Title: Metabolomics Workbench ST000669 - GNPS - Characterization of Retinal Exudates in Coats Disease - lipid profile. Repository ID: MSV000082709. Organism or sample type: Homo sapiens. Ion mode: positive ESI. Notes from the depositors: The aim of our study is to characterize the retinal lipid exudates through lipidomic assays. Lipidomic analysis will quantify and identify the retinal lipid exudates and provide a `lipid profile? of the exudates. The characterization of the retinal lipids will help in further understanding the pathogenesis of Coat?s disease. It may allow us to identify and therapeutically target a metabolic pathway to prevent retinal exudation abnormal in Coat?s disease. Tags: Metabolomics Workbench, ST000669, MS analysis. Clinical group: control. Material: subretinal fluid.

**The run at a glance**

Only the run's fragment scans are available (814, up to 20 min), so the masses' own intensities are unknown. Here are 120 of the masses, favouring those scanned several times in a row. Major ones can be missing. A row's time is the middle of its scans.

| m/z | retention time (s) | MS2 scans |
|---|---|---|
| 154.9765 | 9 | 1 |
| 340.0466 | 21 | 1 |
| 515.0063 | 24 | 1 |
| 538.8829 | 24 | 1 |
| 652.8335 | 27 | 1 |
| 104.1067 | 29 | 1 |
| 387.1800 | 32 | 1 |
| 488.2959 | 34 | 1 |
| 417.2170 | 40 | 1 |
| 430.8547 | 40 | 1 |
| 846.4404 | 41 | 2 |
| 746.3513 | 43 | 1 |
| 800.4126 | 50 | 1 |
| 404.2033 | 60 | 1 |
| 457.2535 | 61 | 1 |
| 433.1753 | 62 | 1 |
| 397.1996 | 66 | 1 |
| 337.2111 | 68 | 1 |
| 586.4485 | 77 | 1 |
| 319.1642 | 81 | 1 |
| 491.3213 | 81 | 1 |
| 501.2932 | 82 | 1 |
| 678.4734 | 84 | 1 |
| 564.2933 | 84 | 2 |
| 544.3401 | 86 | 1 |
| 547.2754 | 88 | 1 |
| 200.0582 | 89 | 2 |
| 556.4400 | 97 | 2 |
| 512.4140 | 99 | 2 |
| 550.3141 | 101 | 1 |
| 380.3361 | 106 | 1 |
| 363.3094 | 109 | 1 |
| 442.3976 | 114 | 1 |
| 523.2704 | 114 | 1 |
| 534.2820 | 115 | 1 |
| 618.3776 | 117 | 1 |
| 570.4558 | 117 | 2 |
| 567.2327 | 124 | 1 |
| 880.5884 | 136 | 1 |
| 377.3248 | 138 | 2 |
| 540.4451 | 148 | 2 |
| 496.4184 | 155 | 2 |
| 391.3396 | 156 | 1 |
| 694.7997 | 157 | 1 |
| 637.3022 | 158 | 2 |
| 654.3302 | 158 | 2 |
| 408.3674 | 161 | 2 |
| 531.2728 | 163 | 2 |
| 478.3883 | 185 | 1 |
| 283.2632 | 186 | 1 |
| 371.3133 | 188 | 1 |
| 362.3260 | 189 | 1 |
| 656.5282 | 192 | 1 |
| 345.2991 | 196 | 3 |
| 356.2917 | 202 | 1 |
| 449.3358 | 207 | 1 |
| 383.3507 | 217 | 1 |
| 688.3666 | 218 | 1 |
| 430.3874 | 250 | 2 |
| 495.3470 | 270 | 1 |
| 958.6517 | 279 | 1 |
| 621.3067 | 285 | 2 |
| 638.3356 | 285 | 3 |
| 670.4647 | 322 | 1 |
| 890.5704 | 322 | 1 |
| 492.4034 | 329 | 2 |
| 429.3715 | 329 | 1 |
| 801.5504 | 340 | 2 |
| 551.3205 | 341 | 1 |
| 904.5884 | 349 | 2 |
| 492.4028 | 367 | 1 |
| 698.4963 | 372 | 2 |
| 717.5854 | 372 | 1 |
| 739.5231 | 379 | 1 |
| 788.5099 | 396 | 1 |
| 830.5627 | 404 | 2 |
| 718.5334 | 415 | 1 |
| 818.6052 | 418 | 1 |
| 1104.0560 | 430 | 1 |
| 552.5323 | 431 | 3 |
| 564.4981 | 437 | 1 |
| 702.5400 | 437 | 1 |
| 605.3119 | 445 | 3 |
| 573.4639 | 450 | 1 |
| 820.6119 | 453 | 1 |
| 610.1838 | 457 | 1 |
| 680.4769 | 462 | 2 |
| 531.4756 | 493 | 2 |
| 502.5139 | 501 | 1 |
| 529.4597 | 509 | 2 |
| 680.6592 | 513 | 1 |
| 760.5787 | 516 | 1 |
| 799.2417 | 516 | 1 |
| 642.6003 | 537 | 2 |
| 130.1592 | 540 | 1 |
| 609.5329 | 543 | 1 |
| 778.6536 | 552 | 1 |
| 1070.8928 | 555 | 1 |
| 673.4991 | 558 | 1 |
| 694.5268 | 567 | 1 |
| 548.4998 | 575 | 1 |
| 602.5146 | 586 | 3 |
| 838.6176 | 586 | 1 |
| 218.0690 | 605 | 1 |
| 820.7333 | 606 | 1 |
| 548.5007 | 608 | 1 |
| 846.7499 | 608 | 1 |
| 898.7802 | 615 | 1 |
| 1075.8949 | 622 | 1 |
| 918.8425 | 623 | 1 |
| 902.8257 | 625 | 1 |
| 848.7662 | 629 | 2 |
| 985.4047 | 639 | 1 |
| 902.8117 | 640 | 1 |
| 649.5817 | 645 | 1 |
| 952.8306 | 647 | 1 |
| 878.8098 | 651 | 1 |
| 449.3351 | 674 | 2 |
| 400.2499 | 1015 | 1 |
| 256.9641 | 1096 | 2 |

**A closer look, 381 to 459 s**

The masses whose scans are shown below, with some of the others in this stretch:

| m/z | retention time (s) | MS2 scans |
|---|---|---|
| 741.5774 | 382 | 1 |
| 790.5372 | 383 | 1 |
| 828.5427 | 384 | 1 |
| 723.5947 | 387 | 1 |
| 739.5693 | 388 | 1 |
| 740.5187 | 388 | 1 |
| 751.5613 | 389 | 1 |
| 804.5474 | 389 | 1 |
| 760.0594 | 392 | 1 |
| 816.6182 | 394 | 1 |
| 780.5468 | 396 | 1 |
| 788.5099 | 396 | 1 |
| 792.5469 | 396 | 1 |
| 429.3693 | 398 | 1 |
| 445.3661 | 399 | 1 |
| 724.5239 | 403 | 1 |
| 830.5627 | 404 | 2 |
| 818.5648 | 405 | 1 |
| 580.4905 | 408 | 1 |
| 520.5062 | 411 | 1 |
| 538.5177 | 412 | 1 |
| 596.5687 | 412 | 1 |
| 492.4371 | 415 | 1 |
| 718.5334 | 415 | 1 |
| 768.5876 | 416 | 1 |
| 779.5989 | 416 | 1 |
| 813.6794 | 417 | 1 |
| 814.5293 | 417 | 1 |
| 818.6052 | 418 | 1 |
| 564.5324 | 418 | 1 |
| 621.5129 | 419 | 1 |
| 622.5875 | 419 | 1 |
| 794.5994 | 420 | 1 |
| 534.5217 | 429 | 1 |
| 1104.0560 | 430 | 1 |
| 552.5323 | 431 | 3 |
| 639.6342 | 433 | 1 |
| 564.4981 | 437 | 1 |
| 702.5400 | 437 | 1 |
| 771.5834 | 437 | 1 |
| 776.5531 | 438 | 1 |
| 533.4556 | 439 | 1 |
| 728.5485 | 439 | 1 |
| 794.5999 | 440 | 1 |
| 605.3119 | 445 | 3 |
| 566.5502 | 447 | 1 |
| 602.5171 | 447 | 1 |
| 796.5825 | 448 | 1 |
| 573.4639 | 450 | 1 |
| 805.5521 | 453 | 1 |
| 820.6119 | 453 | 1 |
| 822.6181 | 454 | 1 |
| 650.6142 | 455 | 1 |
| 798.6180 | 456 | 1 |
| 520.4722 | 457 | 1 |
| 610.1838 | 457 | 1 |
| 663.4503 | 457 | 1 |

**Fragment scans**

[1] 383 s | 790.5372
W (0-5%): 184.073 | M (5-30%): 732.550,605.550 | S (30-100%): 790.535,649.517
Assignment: [M+H]+ of PE 40:7, C45H76NO8P (rule-based lipid annotation).
Peak assignments:
- m/z 790.535 precursor
- m/z 605.550 C39H73O4+

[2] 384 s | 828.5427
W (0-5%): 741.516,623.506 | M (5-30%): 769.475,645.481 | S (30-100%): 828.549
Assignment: C46H80NNaO8P+; most likely C46H80NO8P as [M+Na]+. No structure assigned. (p = 0.92). Likely class: Glycerophospholipids.
Peak assignments:
- m/z 828.549 precursor
- m/z 769.475 C43H71NaO8P+

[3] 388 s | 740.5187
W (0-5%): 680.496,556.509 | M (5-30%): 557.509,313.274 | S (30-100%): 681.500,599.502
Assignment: Level 3: PE 36:4 | C41H74NO8P | [M+H]+. Only the total of carbons and double bonds is known.
Peak assignments:
- m/z 680.496 C39H71NO6P+
- m/z 599.502 C39H67O4+
- m/z 556.509 C37H66NO2+
- m/z 313.274 C19H37O3+

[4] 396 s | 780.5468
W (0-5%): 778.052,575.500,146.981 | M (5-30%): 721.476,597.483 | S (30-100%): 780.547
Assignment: C42H80NNaO8P+; most likely C42H80NO8P as [M+Na]+. No structure assigned. (p = 0.80). Likely class: Glycerophospholipids.
Peak assignments:
- m/z 780.547 precursor
- m/z 721.476 C39H71NaO8P+
- m/z 146.981 C2H5NaO4P+

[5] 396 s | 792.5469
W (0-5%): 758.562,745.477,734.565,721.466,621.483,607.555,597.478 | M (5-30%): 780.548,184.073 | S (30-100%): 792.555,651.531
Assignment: Best ion formula, uncertain: C45H79NO8P+.

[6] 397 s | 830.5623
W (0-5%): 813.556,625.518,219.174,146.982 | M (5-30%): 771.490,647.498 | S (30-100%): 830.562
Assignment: C46H82NNaO8P+; most likely C46H82NO8P as [M+Na]+. No structure assigned. (p = 0.74). Likely class: Glycerophospholipids.
Peak assignments:
- m/z 830.562 precursor
- m/z 771.490 C43H73NaO8P+
- m/z 146.982 C2H5NaO4P+

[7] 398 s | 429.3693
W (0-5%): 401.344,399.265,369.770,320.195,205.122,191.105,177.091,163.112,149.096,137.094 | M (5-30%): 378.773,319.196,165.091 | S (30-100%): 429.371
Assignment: Composition C29H49O2+; not identified further. (p = 0.96).
Peak assignments:
- m/z 429.371 precursor
- m/z 401.344 C27H45O2+
- m/z 205.122 C13H17O2+
- m/z 191.105 C12H15O2+
- m/z 177.091 C11H13O2+
- m/z 165.091 C10H13O2+
- m/z 163.112 C11H15O+
- m/z 149.096 C10H13O+

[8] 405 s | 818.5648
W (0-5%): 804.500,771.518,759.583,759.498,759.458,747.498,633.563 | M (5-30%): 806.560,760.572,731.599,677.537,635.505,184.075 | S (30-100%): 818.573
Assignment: Best ion formula, uncertain: C47H81NO8P+.

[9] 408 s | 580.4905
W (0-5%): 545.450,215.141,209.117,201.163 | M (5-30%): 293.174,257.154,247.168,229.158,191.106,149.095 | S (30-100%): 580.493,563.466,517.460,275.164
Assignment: C35H66NO5+; most likely C35H62O5 as [M+NH4]+. No structure assigned. (p = 0.89).
Peak assignments:
- m/z 580.493 precursor
- m/z 563.466 C35H63O5+
- m/z 517.460 C34H61O3+
- m/z 293.174 C17H25O4+
- m/z 275.164 C17H23O3+
- m/z 257.154 C17H21O2+
- m/z 247.168 C16H23O2+
- m/z 229.158 C16H21O+
- m/z 201.163 C15H21+
- m/z 191.106 C12H15O2+
- m/z 149.095 C10H13O+

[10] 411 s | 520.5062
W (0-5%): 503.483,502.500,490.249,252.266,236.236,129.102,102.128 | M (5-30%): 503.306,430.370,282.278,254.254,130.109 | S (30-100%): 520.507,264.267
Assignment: Composition C34H66NO2+; not identified further. (p = 1.00). Likely class: Sphingolipids.
Peak assignments:
- m/z 520.507 precursor
- m/z 503.483 C34H63O2+
- m/z 282.278 C18H36NO+
- m/z 264.267 C18H34N+
- m/z 252.266 C17H34N+
- m/z 236.236 C16H30N+
- m/z 102.128 C6H16N+

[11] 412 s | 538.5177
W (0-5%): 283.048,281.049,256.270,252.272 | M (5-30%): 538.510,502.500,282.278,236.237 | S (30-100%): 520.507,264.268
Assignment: Cer 18:1;O2/16:0, C34H67NO3, [M+H]+; ceramide by its class-specific fragments. Double-bond positions are not determined.
Peak assignments:
- m/z 520.507 C34H66NO2+
- m/z 502.500 C34H64NO+
- m/z 282.278 C18H36NO+
- m/z 264.268 C18H34N+
- m/z 236.237 C16H30N+

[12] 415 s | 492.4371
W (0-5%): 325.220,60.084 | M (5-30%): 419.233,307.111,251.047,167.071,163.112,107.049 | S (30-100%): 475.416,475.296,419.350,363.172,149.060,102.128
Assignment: Best ion formula, uncertain: C31H58NO3+. (p = 0.59).
Peak assignments:
- m/z 475.416 C31H55O3+
- m/z 419.350 C27H47O3+
- m/z 167.071 C9H11O3+
- m/z 163.112 C11H15O+
- m/z 149.060 C9H9O2+
- m/z 107.049 C7H7O+

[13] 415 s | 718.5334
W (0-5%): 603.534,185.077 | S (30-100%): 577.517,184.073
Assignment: Composition C39H77NO8P+; not identified further. (p = 1.00). Likely class: Glycerophospholipids.
Peak assignments:
- m/z 577.517 C37H69O4+
- m/z 184.073 C5H15NO4P+

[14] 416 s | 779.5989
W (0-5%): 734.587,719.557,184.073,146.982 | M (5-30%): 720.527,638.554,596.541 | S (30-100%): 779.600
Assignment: Lipid SM 38:2;O2 (C43H85N2O6P, [M+Na]+); chains and positions are not fixed. (p = 0.90).
Peak assignments:
- m/z 779.600 precursor
- m/z 720.527 C40H76NNaO6P+
- m/z 638.554 C42H72NO3+

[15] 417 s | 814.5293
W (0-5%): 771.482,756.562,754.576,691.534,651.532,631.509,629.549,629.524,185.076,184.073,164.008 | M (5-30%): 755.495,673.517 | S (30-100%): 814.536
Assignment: Best ion formula, uncertain: C45H78NNaO8P+. (p = 0.82). Likely class: Glycerophospholipids.
Peak assignments:
- m/z 814.536 precursor
- m/z 164.008 C2H8NNaO4P+

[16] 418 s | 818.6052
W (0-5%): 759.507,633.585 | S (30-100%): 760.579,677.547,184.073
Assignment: Tentatively the lipid PC O-40:7 (C48H84NO7P, [M+H]+). (p = 0.69).
Peak assignments:
- m/z 184.073 C5H15NO4P+

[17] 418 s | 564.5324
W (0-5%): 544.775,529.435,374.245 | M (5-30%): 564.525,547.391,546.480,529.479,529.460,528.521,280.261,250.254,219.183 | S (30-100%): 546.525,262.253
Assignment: Tentatively the lipid Cer 36:2;O2 (C36H69NO3, [M+H]+). (p = 0.57).
Peak assignments:
- m/z 546.525 C36H68NO2+
- m/z 280.261 C18H34NO+
- m/z 262.253 C18H32N+
- m/z 250.254 C17H32N+

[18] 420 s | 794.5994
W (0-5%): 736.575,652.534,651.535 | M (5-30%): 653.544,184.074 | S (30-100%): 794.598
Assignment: Lipid: PC O-38:5 (C46H84NO7P, [M+H]+).
Peak assignments:
- m/z 794.598 precursor
- m/z 184.074 C5H15NO4P+

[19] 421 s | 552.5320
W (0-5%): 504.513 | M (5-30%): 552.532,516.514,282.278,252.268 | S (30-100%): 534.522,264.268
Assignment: Lipid: Cer 18:1;O2/17:0 (C35H69NO3, [M+H]+). Double-bond positions are not determined.
Peak assignments:
- m/z 552.532 precursor
- m/z 534.522 C35H68NO2+
- m/z 516.514 C35H66NO+
- m/z 282.278 C18H36NO+
- m/z 264.268 C18H34N+
- m/z 252.268 C17H34N+

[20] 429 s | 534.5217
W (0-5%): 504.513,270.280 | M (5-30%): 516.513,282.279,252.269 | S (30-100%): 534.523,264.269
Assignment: Comes out with scan 19, and together they fit one molecule, C35H69NO3, as [M+H]+ there and [M+H-H2O]+ here. So this ion is probably C35H68NO2+.
Peak assignments:
- m/z 534.523 precursor
- m/z 516.513 C35H66NO+
- m/z 282.279 C18H36NO+
- m/z 264.269 C18H34N+
- m/z 252.269 C17H34N+

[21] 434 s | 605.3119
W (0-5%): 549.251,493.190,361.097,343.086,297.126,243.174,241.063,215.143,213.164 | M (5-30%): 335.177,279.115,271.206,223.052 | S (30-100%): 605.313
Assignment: Tentative: Bis (2,4-di-tert-butylphenyl) pentaerythritol diphosphite (C33H50O6P2, [M+H]+), CC(C)(C)c1ccc(OP2OCC3(COP(Oc4ccc(C(C)(C)C)cc4C(C)(C)C)OC3)CO2)c(C(C)(C)C)c1, or a close isomer.
Peak assignments:
- m/z 605.313 precursor
- m/z 271.206 C19H27O+
- m/z 243.174 C17H23O+
- m/z 215.143 C15H19O+
- m/z 213.164 C16H21+

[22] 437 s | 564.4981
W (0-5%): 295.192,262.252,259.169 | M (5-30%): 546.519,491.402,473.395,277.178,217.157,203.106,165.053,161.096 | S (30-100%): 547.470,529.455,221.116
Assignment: C35H66NO4+; most likely C35H62O4 as [M+NH4]+. No structure assigned. This scan alone may not settle the call. (p = 0.78).
Ranked candidates for C35H62O4 [M+NH4]+:
- CCCCCCCCCCCCCCCCCCOC(=O)CC(O)c1cc(C(C)(C)C)c(O)c(C(C)(C)C)c1 (23%)
- CCCCCCCCCCCCCCCCCCOC(=O)C(CO)c1cc(C(C)(C)C)c(O)c(C(C)(C)C)c1 (3%)
- CCCCCCCCCCCCCCCCCCOC(=O)C(O)Cc1cc(C(C)(C)C)c(O)c(C(C)(C)C)c1 (3%)
- CCCCCCCCCCCCCCCCCCOC(=O)CCc1cc(C(C)(C)C)c(OO)c(C(C)(C)C)c1 (3%)
- something else (68%)
Peak assignments:
- m/z 547.470 C35H63O4+
- m/z 295.192 C17H27O4+
- m/z 277.178 C17H25O3+
- m/z 259.169 C17H23O2+
- m/z 221.116 C13H17O3+
- m/z 217.157 C15H21O+
- m/z 203.106 C13H15O2+
- m/z 165.053 C9H9O3+
- m/z 161.096 C11H13O+

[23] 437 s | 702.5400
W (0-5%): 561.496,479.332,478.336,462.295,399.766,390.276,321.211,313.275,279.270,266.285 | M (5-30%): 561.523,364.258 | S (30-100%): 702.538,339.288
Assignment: C39H77NO7P+; most likely C39H76NO7P as [M+H]+. No structure assigned. (p = 0.97). Likely class: Glycerophospholipids.
Peak assignments:
- m/z 702.538 precursor
- m/z 561.523 C37H69O3+
- m/z 462.295 C23H45NO6P+
- m/z 390.276 C20H41NO4P+
- m/z 364.258 C18H39NO4P+
- m/z 339.288 C21H39O3+
- m/z 313.275 C19H37O3+
- m/z 279.270 C19H35O+
- m/z 266.285 C18H36N+

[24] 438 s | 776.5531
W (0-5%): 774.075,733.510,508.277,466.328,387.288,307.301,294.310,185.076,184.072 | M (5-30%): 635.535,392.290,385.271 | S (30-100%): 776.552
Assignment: Composition C45H79NO7P+; not identified further. (p = 1.00). Likely class: Glycerophospholipids.
Peak assignments:
- m/z 776.552 precursor
- m/z 392.290 C20H43NO4P+
- m/z 387.288 C25H39O3+
- m/z 307.301 C21H39O+
- m/z 184.072 C5H15NO4P+

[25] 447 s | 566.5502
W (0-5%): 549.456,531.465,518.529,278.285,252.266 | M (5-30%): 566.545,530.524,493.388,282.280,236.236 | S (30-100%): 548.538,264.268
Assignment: Cer 18:1;O2/18:0, C36H71NO3, [M+H]+; ceramide by its class-specific fragments.
Peak assignments:
- m/z 566.545 precursor
- m/z 548.538 C36H70NO2+
- m/z 282.280 C18H36NO+
- m/z 264.268 C18H34N+
- m/z 252.266 C17H34N+
- m/z 236.236 C16H30N+

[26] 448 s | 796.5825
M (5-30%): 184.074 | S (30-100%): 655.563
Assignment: Best ion formula, uncertain: C45H83NO8P+. (p = 0.90). Likely class: Glycerophospholipids.
Peak assignments:
- m/z 655.563 C43H75O4+
- m/z 184.074 C5H15NO4P+

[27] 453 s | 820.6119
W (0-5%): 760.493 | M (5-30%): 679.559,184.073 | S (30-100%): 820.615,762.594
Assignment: Likely the lipid PC O-40:6 (C48H86NO7P, [M+H]+). (p = 0.83).
Peak assignments:
- m/z 820.615 precursor
- m/z 184.073 C5H15NO4P+

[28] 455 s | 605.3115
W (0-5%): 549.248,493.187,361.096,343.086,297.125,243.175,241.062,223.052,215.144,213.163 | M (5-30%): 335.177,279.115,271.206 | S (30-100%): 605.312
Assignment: Bis (2,4-di-tert-butylphenyl) pentaerythritol diphosphite, C33H50O6P2, [M+H]+, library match (level 2). SMILES CC(C)(C)c1ccc(OP2OCC3(CO2)COP(Oc2ccc(C(C)(C)C)cc2C(C)(C)C)OC3)c(C(C)(C)C)c1.
Peak assignments:
- m/z 605.312 precursor
- m/z 271.206 C19H27O+
- m/z 243.175 C17H23O+
- m/z 223.052 C11H12O3P+
- m/z 215.144 C15H19O+
- m/z 213.163 C16H21+

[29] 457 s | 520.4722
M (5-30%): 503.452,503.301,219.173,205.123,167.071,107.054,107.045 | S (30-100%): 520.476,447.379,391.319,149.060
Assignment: [M+NH4]+ of C33H58O3; a weak lead is hexadecyl 3-(3,5-ditert-butyl-4-hydroxyphenyl)propanoate, CCCCCCCCCCCCCCCCOC(=O)CCc1cc(C(C)(C)C)c(O)c(C(C)(C)C)c1 or something close to it. (p = 0.61). Likely class: Fatty Acyls.
Peak assignments:
- m/z 520.476 precursor
- m/z 447.379 C29H51O3+
- m/z 391.319 C25H43O3+
- m/z 219.173 C15H23O+
- m/z 205.123 C13H17O2+
- m/z 167.071 C9H11O3+
- m/z 149.060 C9H9O2+

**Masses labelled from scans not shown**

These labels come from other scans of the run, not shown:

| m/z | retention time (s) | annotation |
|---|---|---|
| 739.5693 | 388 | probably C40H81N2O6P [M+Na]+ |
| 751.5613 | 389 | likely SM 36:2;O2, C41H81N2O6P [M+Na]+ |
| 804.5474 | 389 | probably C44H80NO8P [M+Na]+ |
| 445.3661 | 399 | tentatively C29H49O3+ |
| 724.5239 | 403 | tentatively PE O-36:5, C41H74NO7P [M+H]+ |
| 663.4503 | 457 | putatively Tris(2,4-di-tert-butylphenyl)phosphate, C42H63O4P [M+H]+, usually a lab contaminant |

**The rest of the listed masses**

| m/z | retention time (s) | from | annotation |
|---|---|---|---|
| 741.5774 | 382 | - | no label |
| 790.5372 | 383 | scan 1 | PE 40:7, C45H76NO8P [M+H]+ |
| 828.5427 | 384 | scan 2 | probably C46H80NO8P [M+Na]+ |
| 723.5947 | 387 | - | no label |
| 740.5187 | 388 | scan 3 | PE 36:4, C41H74NO8P [M+H]+ |
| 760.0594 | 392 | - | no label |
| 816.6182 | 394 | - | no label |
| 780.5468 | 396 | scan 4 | probably C42H80NO8P [M+Na]+ |
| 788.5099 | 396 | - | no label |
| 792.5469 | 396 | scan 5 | tentatively C45H79NO8P+ |
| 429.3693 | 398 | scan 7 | C29H49O2+ |
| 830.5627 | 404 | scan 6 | probably C46H82NO8P [M+Na]+ |
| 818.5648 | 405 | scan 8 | tentatively C47H81NO8P+ |
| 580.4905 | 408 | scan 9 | probably C35H62O5 [M+NH4]+ |
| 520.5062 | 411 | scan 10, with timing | probably [M+H-H2O]+ of the molecule that gives 538.5177 (Cer 18:1;O2/16:0) |
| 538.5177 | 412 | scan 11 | Cer 18:1;O2/16:0, C34H67NO3 [M+H]+ |
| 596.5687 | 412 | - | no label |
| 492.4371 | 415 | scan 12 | tentatively C31H58NO3+ |
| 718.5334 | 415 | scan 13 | C39H77NO8P+ |
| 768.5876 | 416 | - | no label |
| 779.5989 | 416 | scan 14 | SM 38:2;O2, C43H85N2O6P [M+Na]+ |
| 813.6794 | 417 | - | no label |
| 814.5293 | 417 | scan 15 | tentatively C45H78NNaO8P+ |
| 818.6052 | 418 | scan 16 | tentatively PC O-40:7, C48H84NO7P [M+H]+ |
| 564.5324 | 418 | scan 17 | tentatively Cer 36:2;O2, C36H69NO3 [M+H]+ |
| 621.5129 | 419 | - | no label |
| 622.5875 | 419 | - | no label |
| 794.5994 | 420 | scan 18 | PC O-38:5, C46H84NO7P [M+H]+ |
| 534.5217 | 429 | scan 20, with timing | probably [M+H-H2O]+ of the molecule that gives 552.5323 (Cer 18:1;O2/17:0) |
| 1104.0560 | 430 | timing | probably [2M+H]+ of the molecule that gives 552.5323 (Cer 18:1;O2/17:0) |
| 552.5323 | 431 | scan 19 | Cer 18:1;O2/17:0, C35H69NO3 [M+H]+ |
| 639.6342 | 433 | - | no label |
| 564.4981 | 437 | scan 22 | probably C35H62O4 [M+NH4]+ |
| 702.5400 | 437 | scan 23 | probably C39H76NO7P [M+H]+ |
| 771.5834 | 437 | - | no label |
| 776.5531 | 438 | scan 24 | C45H79NO7P+ |
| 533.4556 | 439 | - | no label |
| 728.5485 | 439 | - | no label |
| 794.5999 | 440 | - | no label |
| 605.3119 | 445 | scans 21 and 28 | putatively Bis (2,4-di-tert-butylphenyl) pentaerythritol diphosphite, C33H50O6P2 [M+H]+, usually a lab contaminant |
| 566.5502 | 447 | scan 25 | Cer 18:1;O2/18:0, C36H71NO3 [M+H]+ |
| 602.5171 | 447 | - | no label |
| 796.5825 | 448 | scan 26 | tentatively C45H83NO8P+ |
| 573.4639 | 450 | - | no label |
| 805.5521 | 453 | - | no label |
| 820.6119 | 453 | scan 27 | likely PC O-40:6, C48H86NO7P [M+H]+ |
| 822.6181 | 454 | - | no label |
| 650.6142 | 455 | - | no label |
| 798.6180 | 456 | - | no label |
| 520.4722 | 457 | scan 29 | tentatively hexadecyl 3-(3,5-ditert-butyl-4-hydroxyphenyl)propanoate or an isomer, C33H58O3 [M+NH4]+, usually a lab contaminant |
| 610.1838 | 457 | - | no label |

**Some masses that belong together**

- At 412 s, 2 masses probably come from one molecule, Cer 18:1;O2/16:0 (C34H67NO3): 538.5177 [M+H]+ and 520.5062 [M+H-H2O]+.
- At 431 s, 3 masses probably come from one molecule, Cer 18:1;O2/17:0 (C35H69NO3): 552.5323 [M+H]+, 534.5217 [M+H-H2O]+ and 1104.0560 [2M+H]+.